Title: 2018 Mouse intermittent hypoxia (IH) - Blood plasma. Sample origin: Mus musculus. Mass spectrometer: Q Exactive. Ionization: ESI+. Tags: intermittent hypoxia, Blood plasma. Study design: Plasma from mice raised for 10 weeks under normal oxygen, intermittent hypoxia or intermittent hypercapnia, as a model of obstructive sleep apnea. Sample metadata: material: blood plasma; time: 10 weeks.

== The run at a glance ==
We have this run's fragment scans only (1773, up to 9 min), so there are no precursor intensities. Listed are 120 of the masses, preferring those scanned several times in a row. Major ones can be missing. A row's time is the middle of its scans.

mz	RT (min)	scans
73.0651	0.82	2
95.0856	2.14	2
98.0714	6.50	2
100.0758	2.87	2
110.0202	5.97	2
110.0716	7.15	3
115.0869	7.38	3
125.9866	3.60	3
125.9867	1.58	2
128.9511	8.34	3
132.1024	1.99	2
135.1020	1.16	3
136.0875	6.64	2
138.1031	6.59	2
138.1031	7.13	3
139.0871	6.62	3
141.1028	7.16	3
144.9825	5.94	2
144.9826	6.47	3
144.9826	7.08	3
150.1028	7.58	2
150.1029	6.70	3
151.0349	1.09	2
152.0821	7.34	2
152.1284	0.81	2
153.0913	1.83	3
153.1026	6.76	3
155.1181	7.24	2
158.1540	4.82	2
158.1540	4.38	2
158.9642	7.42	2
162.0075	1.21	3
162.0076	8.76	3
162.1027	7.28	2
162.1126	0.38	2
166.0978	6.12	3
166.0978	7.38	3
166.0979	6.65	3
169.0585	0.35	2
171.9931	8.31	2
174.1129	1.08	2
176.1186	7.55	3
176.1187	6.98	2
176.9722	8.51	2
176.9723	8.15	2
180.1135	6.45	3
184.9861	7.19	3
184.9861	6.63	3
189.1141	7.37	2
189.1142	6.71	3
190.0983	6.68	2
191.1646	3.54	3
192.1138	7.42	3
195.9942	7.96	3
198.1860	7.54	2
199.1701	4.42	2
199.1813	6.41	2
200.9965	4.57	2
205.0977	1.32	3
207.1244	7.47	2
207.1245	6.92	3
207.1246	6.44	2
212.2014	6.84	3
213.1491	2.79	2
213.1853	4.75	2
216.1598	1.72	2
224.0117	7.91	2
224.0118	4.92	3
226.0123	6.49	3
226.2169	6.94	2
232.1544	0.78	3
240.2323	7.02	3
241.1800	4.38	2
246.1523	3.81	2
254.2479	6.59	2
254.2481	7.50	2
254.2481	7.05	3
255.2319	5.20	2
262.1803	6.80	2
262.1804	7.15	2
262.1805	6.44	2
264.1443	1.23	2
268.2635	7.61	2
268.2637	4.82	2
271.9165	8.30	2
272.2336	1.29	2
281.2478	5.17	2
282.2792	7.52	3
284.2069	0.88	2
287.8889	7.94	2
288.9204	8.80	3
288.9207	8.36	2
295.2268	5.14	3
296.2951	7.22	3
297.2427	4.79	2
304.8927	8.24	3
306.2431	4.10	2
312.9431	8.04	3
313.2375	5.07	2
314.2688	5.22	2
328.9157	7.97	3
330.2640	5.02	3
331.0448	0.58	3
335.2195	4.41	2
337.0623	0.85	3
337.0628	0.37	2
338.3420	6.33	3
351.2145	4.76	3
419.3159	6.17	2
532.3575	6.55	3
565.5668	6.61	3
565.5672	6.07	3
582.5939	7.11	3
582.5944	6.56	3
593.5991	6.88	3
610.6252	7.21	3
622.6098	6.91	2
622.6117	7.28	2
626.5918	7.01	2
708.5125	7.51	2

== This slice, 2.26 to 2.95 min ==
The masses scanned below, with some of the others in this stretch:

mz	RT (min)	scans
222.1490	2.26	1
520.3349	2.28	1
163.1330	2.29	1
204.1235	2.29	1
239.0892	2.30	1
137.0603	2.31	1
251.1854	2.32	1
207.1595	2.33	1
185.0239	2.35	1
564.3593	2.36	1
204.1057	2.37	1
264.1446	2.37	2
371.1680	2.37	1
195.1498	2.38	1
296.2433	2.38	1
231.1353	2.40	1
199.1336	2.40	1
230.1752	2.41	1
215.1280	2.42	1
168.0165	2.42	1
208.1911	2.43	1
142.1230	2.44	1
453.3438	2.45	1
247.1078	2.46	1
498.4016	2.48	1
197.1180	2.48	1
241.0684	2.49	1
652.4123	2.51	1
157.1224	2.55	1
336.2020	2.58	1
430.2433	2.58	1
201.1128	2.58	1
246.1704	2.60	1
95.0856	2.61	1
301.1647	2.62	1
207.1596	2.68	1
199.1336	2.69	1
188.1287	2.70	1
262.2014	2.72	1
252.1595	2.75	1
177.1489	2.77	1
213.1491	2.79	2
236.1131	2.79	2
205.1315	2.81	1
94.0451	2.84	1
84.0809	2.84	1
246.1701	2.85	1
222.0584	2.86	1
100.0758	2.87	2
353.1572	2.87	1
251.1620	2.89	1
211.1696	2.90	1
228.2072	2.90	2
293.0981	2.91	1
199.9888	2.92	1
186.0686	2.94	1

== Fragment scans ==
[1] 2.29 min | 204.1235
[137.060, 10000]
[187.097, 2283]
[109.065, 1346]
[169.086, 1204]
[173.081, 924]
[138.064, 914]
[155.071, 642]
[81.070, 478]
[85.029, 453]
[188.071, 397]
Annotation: Composition C9H18NO4+; not identified further.
Peak assignments: 187.097 C9H15O4+ (NH3 lost) | 173.081 C8H13O4+ (CH5N lost) | 169.086 C9H13O3+ (H2O + NH3 lost) | 155.071 C8H11O3+ | 137.060 C8H9O2+ | 109.065 C7H9O+ | 85.029 C4H5O2+ | 81.070 C6H9+

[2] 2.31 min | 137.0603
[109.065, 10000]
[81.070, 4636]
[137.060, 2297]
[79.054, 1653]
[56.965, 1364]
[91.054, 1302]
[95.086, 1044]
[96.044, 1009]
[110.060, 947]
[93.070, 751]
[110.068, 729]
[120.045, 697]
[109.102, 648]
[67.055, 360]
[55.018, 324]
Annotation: Composition C8H9O2+; not identified further.
Peak assignments: 137.060 C8H9O2+ (precursor) | 109.065 C7H9O+ (CO lost) | 93.070 C7H9+ (CO2 lost) | 91.054 C7H7+ (CH2O2 lost) | 81.070 C6H9+ (C2O2 lost) | 79.054 C6H7+ (C2H2O2 lost)

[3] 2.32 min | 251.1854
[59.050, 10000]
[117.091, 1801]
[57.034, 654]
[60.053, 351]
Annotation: Tentatively Tetrapropylene glycol, CC(O)COC(C)COC(C)COC(C)CO (C12H26O5, [M+H]+). Likely class: Organooxygen compounds.
Structure candidates for C12H26O5 [M+H]+, most likely first: Tetrapropylene glycol, CC(O)COC(C)COC(C)COC(C)CO (0.53) | CC(O)COCC(C)OC(C)COCC(C)O (0.07) | 1-[2-[2-(2-hydroxypropoxy)propoxy]propoxy]propan-2-ol, CC(O)COCC(C)OCC(C)OCC(C)O (0.06) | 3-[3-[3-(3-hydroxypropoxy)propoxy]propoxy]propan-1-ol, OCCCOCCCOCCCOCCCO (0.04) | not listed (0.30)
Peak assignments: 117.091 C6H13O2+ | 59.050 C3H7O+ | 57.034 C3H5O+

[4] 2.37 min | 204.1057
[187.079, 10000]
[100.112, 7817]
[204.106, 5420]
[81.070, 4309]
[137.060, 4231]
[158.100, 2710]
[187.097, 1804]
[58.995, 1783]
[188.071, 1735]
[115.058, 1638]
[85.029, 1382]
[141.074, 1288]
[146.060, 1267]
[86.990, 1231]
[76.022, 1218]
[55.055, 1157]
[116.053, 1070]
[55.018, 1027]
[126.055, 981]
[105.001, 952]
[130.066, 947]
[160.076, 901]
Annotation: C9H18NO2S+; most likely C9H17NO2S as [M+H]+. No structure assigned. Likely class: Carboxylic acids and derivatives.
Structure candidates for C9H17NO2S [M+H]+, most likely first: 2-pentyl-1,3-thiazolidine-4-carboxylic acid, CCCCCC1NC(C(=O)O)CS1 (0.26) | 2-pentan-2-yl-1,3-thiazolidine-4-carboxylic acid, CCCC(C)C1NC(C(=O)O)CS1 (0.14) | not listed (0.60)
Peak assignments: 204.106 C9H18NO2S+ (precursor) | 187.079 C9H15O2S+ (NH3 lost) | 158.100 C8H16NS+ (CH2O2 lost) | 141.074 C8H13S+ (CH5NO2 lost) | 126.055 C6H8NO2+ | 116.053 C5H10NS+ (C4H8O2 lost) | 115.058 C6H11S+ (C3H7NO2 lost) | 105.001 C3H5O2S+ (C6H13N lost) | 100.112 C6H14N+ | 86.990 C3H3OS+ | 85.029 C4H5O2+ | 81.070 C6H9+ | 76.022 C2H6NS+ | 58.995 C2H3S+ | 55.055 C4H7+ | 55.018 C3H3O+

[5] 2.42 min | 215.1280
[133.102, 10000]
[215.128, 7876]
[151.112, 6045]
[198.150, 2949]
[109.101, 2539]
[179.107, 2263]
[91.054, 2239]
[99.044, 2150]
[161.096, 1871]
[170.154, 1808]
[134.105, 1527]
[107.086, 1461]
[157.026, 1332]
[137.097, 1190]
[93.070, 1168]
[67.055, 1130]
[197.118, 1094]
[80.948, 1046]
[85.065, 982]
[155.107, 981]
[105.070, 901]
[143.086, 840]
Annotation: A weak lead: FA 11:2;O2, C11H18O4, [M+H]+.
Peak assignments: 215.128 C11H19O4+ (precursor) | 197.118 C11H17O3+ (H2O lost) | 179.107 C11H15O2+ (2 H2O lost) | 161.096 C11H13O+ (3 H2O lost) | 155.107 C9H15O2+ (C2H4O2 lost) | 151.112 C10H15O+ (CH2O2 + H2O lost) | 143.086 C11H11+ | 137.097 C9H13O+ (C2H6O3 lost) | 133.102 C10H13+ | 109.101 C8H13+ | 107.086 C8H11+ | 105.070 C8H9+ | 99.044 C5H7O2+ | 93.070 C7H9+ | 91.054 C7H7+ | 85.065 C5H9O+ | 67.055 C5H7+

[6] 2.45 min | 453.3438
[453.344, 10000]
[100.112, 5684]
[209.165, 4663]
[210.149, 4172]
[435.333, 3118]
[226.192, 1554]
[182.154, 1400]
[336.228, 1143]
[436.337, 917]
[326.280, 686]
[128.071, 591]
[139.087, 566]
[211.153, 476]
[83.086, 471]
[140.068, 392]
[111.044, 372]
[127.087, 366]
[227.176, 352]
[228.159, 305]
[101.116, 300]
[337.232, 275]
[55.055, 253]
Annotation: Composition C24H45N4O4+; not identified further. Likely class: Lactams.
Peak assignments: 453.344 C24H45N4O4+ (precursor) | 435.333 C24H43N4O3+ (H2O lost) | 336.228 C18H30N3O3+ | 326.280 C18H36N3O2+ | 228.159 C12H22NO3+ | 227.176 C12H23N2O2+ | 226.192 C12H24N3O+ | 210.149 C12H20NO2+ | 209.165 C12H21N2O+ | 182.154 C11H20NO+ | 139.087 C7H11N2O+ | 128.071 C6H10NO2+ | 127.087 C6H11N2O+ | 111.044 C6H7O2+ | 100.112 C6H14N+ | 83.086 C6H11+ | 55.055 C4H7+

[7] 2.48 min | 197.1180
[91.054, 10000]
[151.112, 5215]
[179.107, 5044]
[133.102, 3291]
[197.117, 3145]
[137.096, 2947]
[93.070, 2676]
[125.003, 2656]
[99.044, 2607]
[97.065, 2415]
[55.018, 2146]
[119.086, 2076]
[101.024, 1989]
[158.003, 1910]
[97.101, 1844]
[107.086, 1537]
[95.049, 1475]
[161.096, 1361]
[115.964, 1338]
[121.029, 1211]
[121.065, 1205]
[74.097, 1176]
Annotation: Appears at about the same time as scan 5, and together they fit one molecule, C11H18O4, as [M+H]+ there and [M+H-H2O]+ here. That would make the ion C11H17O3+.
Peak assignments: 197.117 C11H17O3+ (precursor) | 179.107 C11H15O2+ (H2O lost) | 161.096 C11H13O+ (2 H2O lost) | 151.112 C10H15O+ (CH2O2 lost) | 137.096 C9H13O+ (C2H4O2 lost) | 133.102 C10H13+ (CH2O2 + H2O lost) | 121.065 C8H9O+ (C3H8O2 lost) | 119.086 C9H11+ (C2H6O3 lost) | 107.086 C8H11+ (C3H6O3 lost) | 101.024 C4H5O3+ (C7H12 lost) | 99.044 C5H7O2+ (C6H10O lost) | 97.101 C7H13+ | 97.065 C6H9O+ | 95.049 C6H7O+ | 93.070 C7H9+ | 91.054 C7H7+ | 55.018 C3H3O+

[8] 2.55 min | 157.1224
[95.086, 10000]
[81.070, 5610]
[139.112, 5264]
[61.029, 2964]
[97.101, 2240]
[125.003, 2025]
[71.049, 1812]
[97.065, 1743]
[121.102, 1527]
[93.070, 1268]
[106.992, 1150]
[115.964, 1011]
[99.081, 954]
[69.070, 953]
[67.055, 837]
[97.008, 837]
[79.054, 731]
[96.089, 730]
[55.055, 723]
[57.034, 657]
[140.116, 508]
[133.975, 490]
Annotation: Composition C9H17O2+; not identified further. May be an in-source fragment.
Peak assignments: 139.112 C9H15O+ (H2O lost) | 121.102 C9H13+ (2 H2O lost) | 99.081 C6H11O+ (C3H6O lost) | 97.101 C7H13+ (C2H4O2 lost) | 97.065 C6H9O+ (C3H8O lost) | 95.086 C7H11+ (C2H6O2 lost) | 93.070 C7H9+ | 81.070 C6H9+ (C3H8O2 lost) | 79.054 C6H7+ | 71.049 C4H7O+ (C5H10O lost) | 69.070 C5H9+ (C4H8O2 lost) | 67.055 C5H7+ (C4H10O2 lost) | 61.029 C2H5O2+ (C7H12 lost) | 57.034 C3H5O+ | 55.055 C4H7+

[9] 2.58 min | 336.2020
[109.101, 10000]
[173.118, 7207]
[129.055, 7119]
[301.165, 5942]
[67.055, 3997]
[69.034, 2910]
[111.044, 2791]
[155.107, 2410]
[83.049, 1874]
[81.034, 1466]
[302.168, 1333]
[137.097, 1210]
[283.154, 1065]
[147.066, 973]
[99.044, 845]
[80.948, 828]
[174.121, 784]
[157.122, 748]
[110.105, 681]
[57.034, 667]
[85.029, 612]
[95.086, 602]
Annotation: C15H30NO7+; most likely C15H26O7 as [M+NH4]+. No structure assigned.
Peak assignments: 301.165 C15H25O6+ (H2O + NH3 lost) | 283.154 C15H23O5+ (2 H2O + NH3 lost) | 173.118 C9H17O3+ | 157.122 C9H17O2+ | 155.107 C9H15O2+ | 147.066 C6H11O4+ | 137.097 C9H13O+ | 129.055 C6H9O3+ | 111.044 C6H7O2+ | 109.101 C8H13+ | 99.044 C5H7O2+ | 95.086 C7H11+ | 85.029 C4H5O2+ | 83.049 C5H7O+ | 81.034 C5H5O+ | 69.034 C4H5O+ | 67.055 C5H7+ | 57.034 C3H5O+

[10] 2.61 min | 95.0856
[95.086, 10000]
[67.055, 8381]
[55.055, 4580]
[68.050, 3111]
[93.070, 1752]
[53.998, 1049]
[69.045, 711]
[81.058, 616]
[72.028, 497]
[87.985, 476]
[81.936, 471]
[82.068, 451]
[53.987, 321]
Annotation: C7H11+; most likely C7H12O as [M+H-H2O]+. No structure assigned. A better scan would help confirm this.
Structure candidates for C7H12O [M+H-H2O]+, most likely first: 2E,4Z-Heptadien-1-ol, CCC=CC=CCO (0.19) | not listed (0.81)
Peak assignments: 95.086 C7H11+ (precursor) | 67.055 C5H7+ (C2H4 lost) | 55.055 C4H7+ (C3H4 lost)

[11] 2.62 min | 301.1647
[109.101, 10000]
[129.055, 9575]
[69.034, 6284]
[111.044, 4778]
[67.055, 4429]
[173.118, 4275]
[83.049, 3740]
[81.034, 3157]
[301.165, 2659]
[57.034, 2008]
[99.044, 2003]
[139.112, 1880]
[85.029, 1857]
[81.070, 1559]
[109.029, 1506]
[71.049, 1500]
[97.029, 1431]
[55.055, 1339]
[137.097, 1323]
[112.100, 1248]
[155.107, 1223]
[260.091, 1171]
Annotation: Elutes with scan 9, and the two masses fit one molecule, C15H26O7, as [M+NH4]+ there and [M+H-H2O]+ here. That would make the ion C15H25O6+.
Peak assignments: 301.165 C15H25O6+ (precursor) | 173.118 C9H17O3+ | 155.107 C9H15O2+ | 139.112 C9H15O+ | 137.097 C9H13O+ | 129.055 C6H9O3+ | 111.044 C6H7O2+ | 109.101 C8H13+ | 109.029 C6H5O2+ | 99.044 C5H7O2+ | 97.029 C5H5O2+ | 85.029 C4H5O2+ | 83.049 C5H7O+ | 81.070 C6H9+ | 81.034 C5H5O+ | 71.049 C4H7O+ | 69.034 C4H5O+ | 67.055 C5H7+ | 57.034 C3H5O+ | 55.055 C4H7+

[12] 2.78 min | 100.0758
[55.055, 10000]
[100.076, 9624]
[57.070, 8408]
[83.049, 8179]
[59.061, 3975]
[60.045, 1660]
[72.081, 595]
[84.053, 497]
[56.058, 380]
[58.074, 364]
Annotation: Composition C5H10NO+; not identified further.
Peak assignments: 100.076 C5H10NO+ (precursor) | 83.049 C5H7O+ (NH3 lost) | 72.081 C4H10N+ (CO lost) | 60.045 C2H6NO+ (C3H4 lost) | 57.070 C4H9+ (HNCO lost) | 55.055 C4H7+ (CH3NO lost)

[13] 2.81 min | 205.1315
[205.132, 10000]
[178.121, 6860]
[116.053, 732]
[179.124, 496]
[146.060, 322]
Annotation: Composition C10H18N2NaO+; not identified further.
Peak assignments: 205.132 C10H18N2NaO+ (precursor) | 178.121 C9H17NNaO+ (HCN lost)

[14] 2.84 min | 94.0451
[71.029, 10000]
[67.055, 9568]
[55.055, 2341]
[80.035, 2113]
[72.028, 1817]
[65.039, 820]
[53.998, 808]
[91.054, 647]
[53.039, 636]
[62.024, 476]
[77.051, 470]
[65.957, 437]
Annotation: No confident formula. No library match.

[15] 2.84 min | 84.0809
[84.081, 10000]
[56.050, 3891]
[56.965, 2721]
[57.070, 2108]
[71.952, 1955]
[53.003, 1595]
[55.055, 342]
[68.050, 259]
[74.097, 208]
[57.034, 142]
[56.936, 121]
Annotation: Composition C5H10N+; not identified further.

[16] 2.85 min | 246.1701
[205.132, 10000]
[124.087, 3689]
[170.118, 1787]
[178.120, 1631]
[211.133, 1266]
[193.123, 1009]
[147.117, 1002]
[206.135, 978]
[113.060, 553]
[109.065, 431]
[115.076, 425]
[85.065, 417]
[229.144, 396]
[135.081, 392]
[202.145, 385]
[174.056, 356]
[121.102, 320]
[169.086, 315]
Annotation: Composition C12H24NO4+; not identified further.
Peak assignments: 211.133 C12H19O3+ (H2O + NH3 lost) | 193.123 C12H17O2+ (2 H2O + NH3 lost) | 170.118 C9H16NO2+ (C3H8O2 lost) | 147.117 C11H15+ | 115.076 C6H11O2+ | 113.060 C6H9O2+ | 109.065 C7H9O+ | 85.065 C5H9O+

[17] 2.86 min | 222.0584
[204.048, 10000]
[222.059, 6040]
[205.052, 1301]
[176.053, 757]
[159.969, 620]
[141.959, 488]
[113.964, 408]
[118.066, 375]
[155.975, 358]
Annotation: C11H12NO2S+; most likely C11H11NO2S as [M+H]+. No structure assigned.
Peak assignments: 222.059 C11H12NO2S+ (precursor) | 204.048 C11H10NOS+ (H2O lost) | 176.053 C10H10NS+ (CH2O2 lost) | 113.964 C3NO2S+

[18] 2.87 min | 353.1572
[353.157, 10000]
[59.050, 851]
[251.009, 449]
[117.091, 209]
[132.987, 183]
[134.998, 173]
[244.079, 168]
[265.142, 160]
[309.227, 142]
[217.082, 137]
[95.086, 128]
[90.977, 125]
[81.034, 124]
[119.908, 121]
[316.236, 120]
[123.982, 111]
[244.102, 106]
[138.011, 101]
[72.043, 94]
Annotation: Small ions: 117.091 C6H13O2+, 95.086 C7H11+, 81.034 C5H5O+, 59.050 C3H7O+. No confident formula. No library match.

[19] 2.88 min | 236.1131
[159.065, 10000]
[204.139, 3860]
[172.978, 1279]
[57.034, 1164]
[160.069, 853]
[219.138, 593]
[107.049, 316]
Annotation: Tentatively triacetin, CC(=O)OCC(COC(C)=O)OC(C)=O (C9H14O6, [M+NH4]+).
Structure candidates for C9H14O6 [M+NH4]+, most likely first: triacetin, CC(=O)OCC(COC(C)=O)OC(C)=O (0.52) | not listed (0.48)
Peak assignments: 159.065 C7H11O4+ (C2H7NO2 lost) | 57.034 C3H5O+

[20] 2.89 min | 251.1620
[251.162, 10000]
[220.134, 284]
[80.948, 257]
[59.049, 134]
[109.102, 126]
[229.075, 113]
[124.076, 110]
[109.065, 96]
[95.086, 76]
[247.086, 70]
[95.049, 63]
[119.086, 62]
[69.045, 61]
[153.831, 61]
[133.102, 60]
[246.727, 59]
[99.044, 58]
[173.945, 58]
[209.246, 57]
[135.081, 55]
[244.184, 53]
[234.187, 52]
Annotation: Small ions: 109.102 C8H13+, 99.044 C5H7O2+, 95.086 C7H11+, 59.049 C3H7O+. No confident formula. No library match.

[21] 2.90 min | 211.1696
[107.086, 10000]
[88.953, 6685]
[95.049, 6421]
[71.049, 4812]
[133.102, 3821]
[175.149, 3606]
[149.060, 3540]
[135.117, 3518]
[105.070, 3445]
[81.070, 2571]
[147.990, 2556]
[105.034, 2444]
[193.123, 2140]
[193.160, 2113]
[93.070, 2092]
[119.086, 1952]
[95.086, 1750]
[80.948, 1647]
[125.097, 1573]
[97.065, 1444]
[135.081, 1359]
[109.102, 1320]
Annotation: C13H23O2+; most likely C13H22O2 as [M+H]+. No structure assigned.
Peak assignments: 193.160 C13H21O+ (H2O lost) | 175.149 C13H19+ (2 H2O lost) | 135.117 C10H15+ (C3H8O2 lost) | 133.102 C10H13+ | 125.097 C8H13O+ (C5H10O lost) | 109.102 C8H13+ | 107.086 C8H11+ | 105.070 C8H9+ | 97.065 C6H9O+ | 95.086 C7H11+ | 95.049 C6H7O+ | 93.070 C7H9+ | 81.070 C6H9+ | 71.049 C4H7O+

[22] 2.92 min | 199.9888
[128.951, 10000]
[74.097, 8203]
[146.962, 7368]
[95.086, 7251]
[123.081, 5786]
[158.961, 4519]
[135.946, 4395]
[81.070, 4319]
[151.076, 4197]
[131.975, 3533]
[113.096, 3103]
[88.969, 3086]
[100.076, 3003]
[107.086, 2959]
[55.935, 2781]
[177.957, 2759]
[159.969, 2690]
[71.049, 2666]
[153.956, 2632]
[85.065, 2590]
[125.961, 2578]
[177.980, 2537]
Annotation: Probably not a sample metabolite as such: iron adduct ion, FeC6H7N3Na+.

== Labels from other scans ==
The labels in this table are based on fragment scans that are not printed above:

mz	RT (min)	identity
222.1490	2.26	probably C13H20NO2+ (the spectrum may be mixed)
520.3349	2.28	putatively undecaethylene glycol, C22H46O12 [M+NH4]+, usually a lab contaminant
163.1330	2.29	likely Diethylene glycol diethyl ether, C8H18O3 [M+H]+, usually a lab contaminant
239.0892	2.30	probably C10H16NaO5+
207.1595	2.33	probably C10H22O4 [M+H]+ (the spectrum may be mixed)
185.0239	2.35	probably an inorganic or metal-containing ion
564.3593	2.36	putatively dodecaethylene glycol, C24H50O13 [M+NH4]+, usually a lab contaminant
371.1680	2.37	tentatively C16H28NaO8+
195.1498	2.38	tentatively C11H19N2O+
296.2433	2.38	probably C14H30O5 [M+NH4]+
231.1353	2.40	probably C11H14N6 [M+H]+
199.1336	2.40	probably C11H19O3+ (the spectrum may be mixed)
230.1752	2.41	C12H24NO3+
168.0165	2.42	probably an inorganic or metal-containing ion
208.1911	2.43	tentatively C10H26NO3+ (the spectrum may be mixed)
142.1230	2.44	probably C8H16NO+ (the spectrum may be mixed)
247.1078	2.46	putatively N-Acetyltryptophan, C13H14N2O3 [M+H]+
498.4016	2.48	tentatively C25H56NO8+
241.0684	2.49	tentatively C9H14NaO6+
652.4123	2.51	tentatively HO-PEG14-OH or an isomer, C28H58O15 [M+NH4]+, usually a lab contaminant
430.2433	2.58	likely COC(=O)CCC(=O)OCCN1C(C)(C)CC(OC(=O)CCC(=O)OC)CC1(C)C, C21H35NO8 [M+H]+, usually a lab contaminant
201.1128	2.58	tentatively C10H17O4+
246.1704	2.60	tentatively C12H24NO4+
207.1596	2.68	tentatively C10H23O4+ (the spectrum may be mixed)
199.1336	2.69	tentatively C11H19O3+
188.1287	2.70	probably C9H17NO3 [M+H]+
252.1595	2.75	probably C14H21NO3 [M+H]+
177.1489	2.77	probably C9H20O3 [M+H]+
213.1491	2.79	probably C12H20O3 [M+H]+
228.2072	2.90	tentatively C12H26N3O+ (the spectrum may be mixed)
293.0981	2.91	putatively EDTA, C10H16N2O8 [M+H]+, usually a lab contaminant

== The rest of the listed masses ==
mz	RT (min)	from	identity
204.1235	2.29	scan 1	C9H18NO4+
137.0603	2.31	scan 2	C8H9O2+
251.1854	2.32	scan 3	tentatively Tetrapropylene glycol, C12H26O5 [M+H]+, usually a lab contaminant
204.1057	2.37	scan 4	probably C9H17NO2S [M+H]+
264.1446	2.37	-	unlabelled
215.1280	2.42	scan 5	tentatively FA 11:2;O2, C11H18O4 [M+H]+
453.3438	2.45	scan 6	C24H45N4O4+
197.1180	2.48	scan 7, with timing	probably [M+H-H2O]+ of the molecule that gives 215.1280 (tentatively FA 11:2;O2)
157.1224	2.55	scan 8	C9H17O2+
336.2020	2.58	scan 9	probably C15H26O7 [M+NH4]+
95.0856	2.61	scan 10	probably C7H12O [M+H-H2O]+
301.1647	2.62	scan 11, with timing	probably [M+H-H2O]+ of the molecule that gives 336.2020 (C15H26O7)
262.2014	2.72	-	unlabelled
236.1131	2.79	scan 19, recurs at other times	tentatively triacetin, C9H14O6 [M+NH4]+ (perhaps background, or a peak's tail)
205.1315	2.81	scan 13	C10H18N2NaO+
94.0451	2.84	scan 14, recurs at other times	unlabelled (perhaps background, or a peak's tail)
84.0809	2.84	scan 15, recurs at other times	probably C5H10N+ (perhaps background, or a peak's tail)
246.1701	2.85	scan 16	C12H24NO4+
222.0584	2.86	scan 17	probably C11H11NO2S [M+H]+
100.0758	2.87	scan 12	C5H10NO+
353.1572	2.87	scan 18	unlabelled
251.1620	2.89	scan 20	unlabelled
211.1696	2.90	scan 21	probably C13H22O2 [M+H]+
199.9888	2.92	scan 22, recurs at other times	probably an iron adduct ion (perhaps background, or a peak's tail)
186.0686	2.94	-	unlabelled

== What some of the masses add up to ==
- At 2.42 min, 2 masses probably come from one molecule, tentatively FA 11:2;O2 (C11H18O4): 215.1280 [M+H]+ and 197.1180 [M+H-H2O]+.
- At 2.58 min, 2 masses probably come from one molecule, C15H26O7: 336.2020 [M+NH4]+ and 301.1647 [M+H-H2O]+.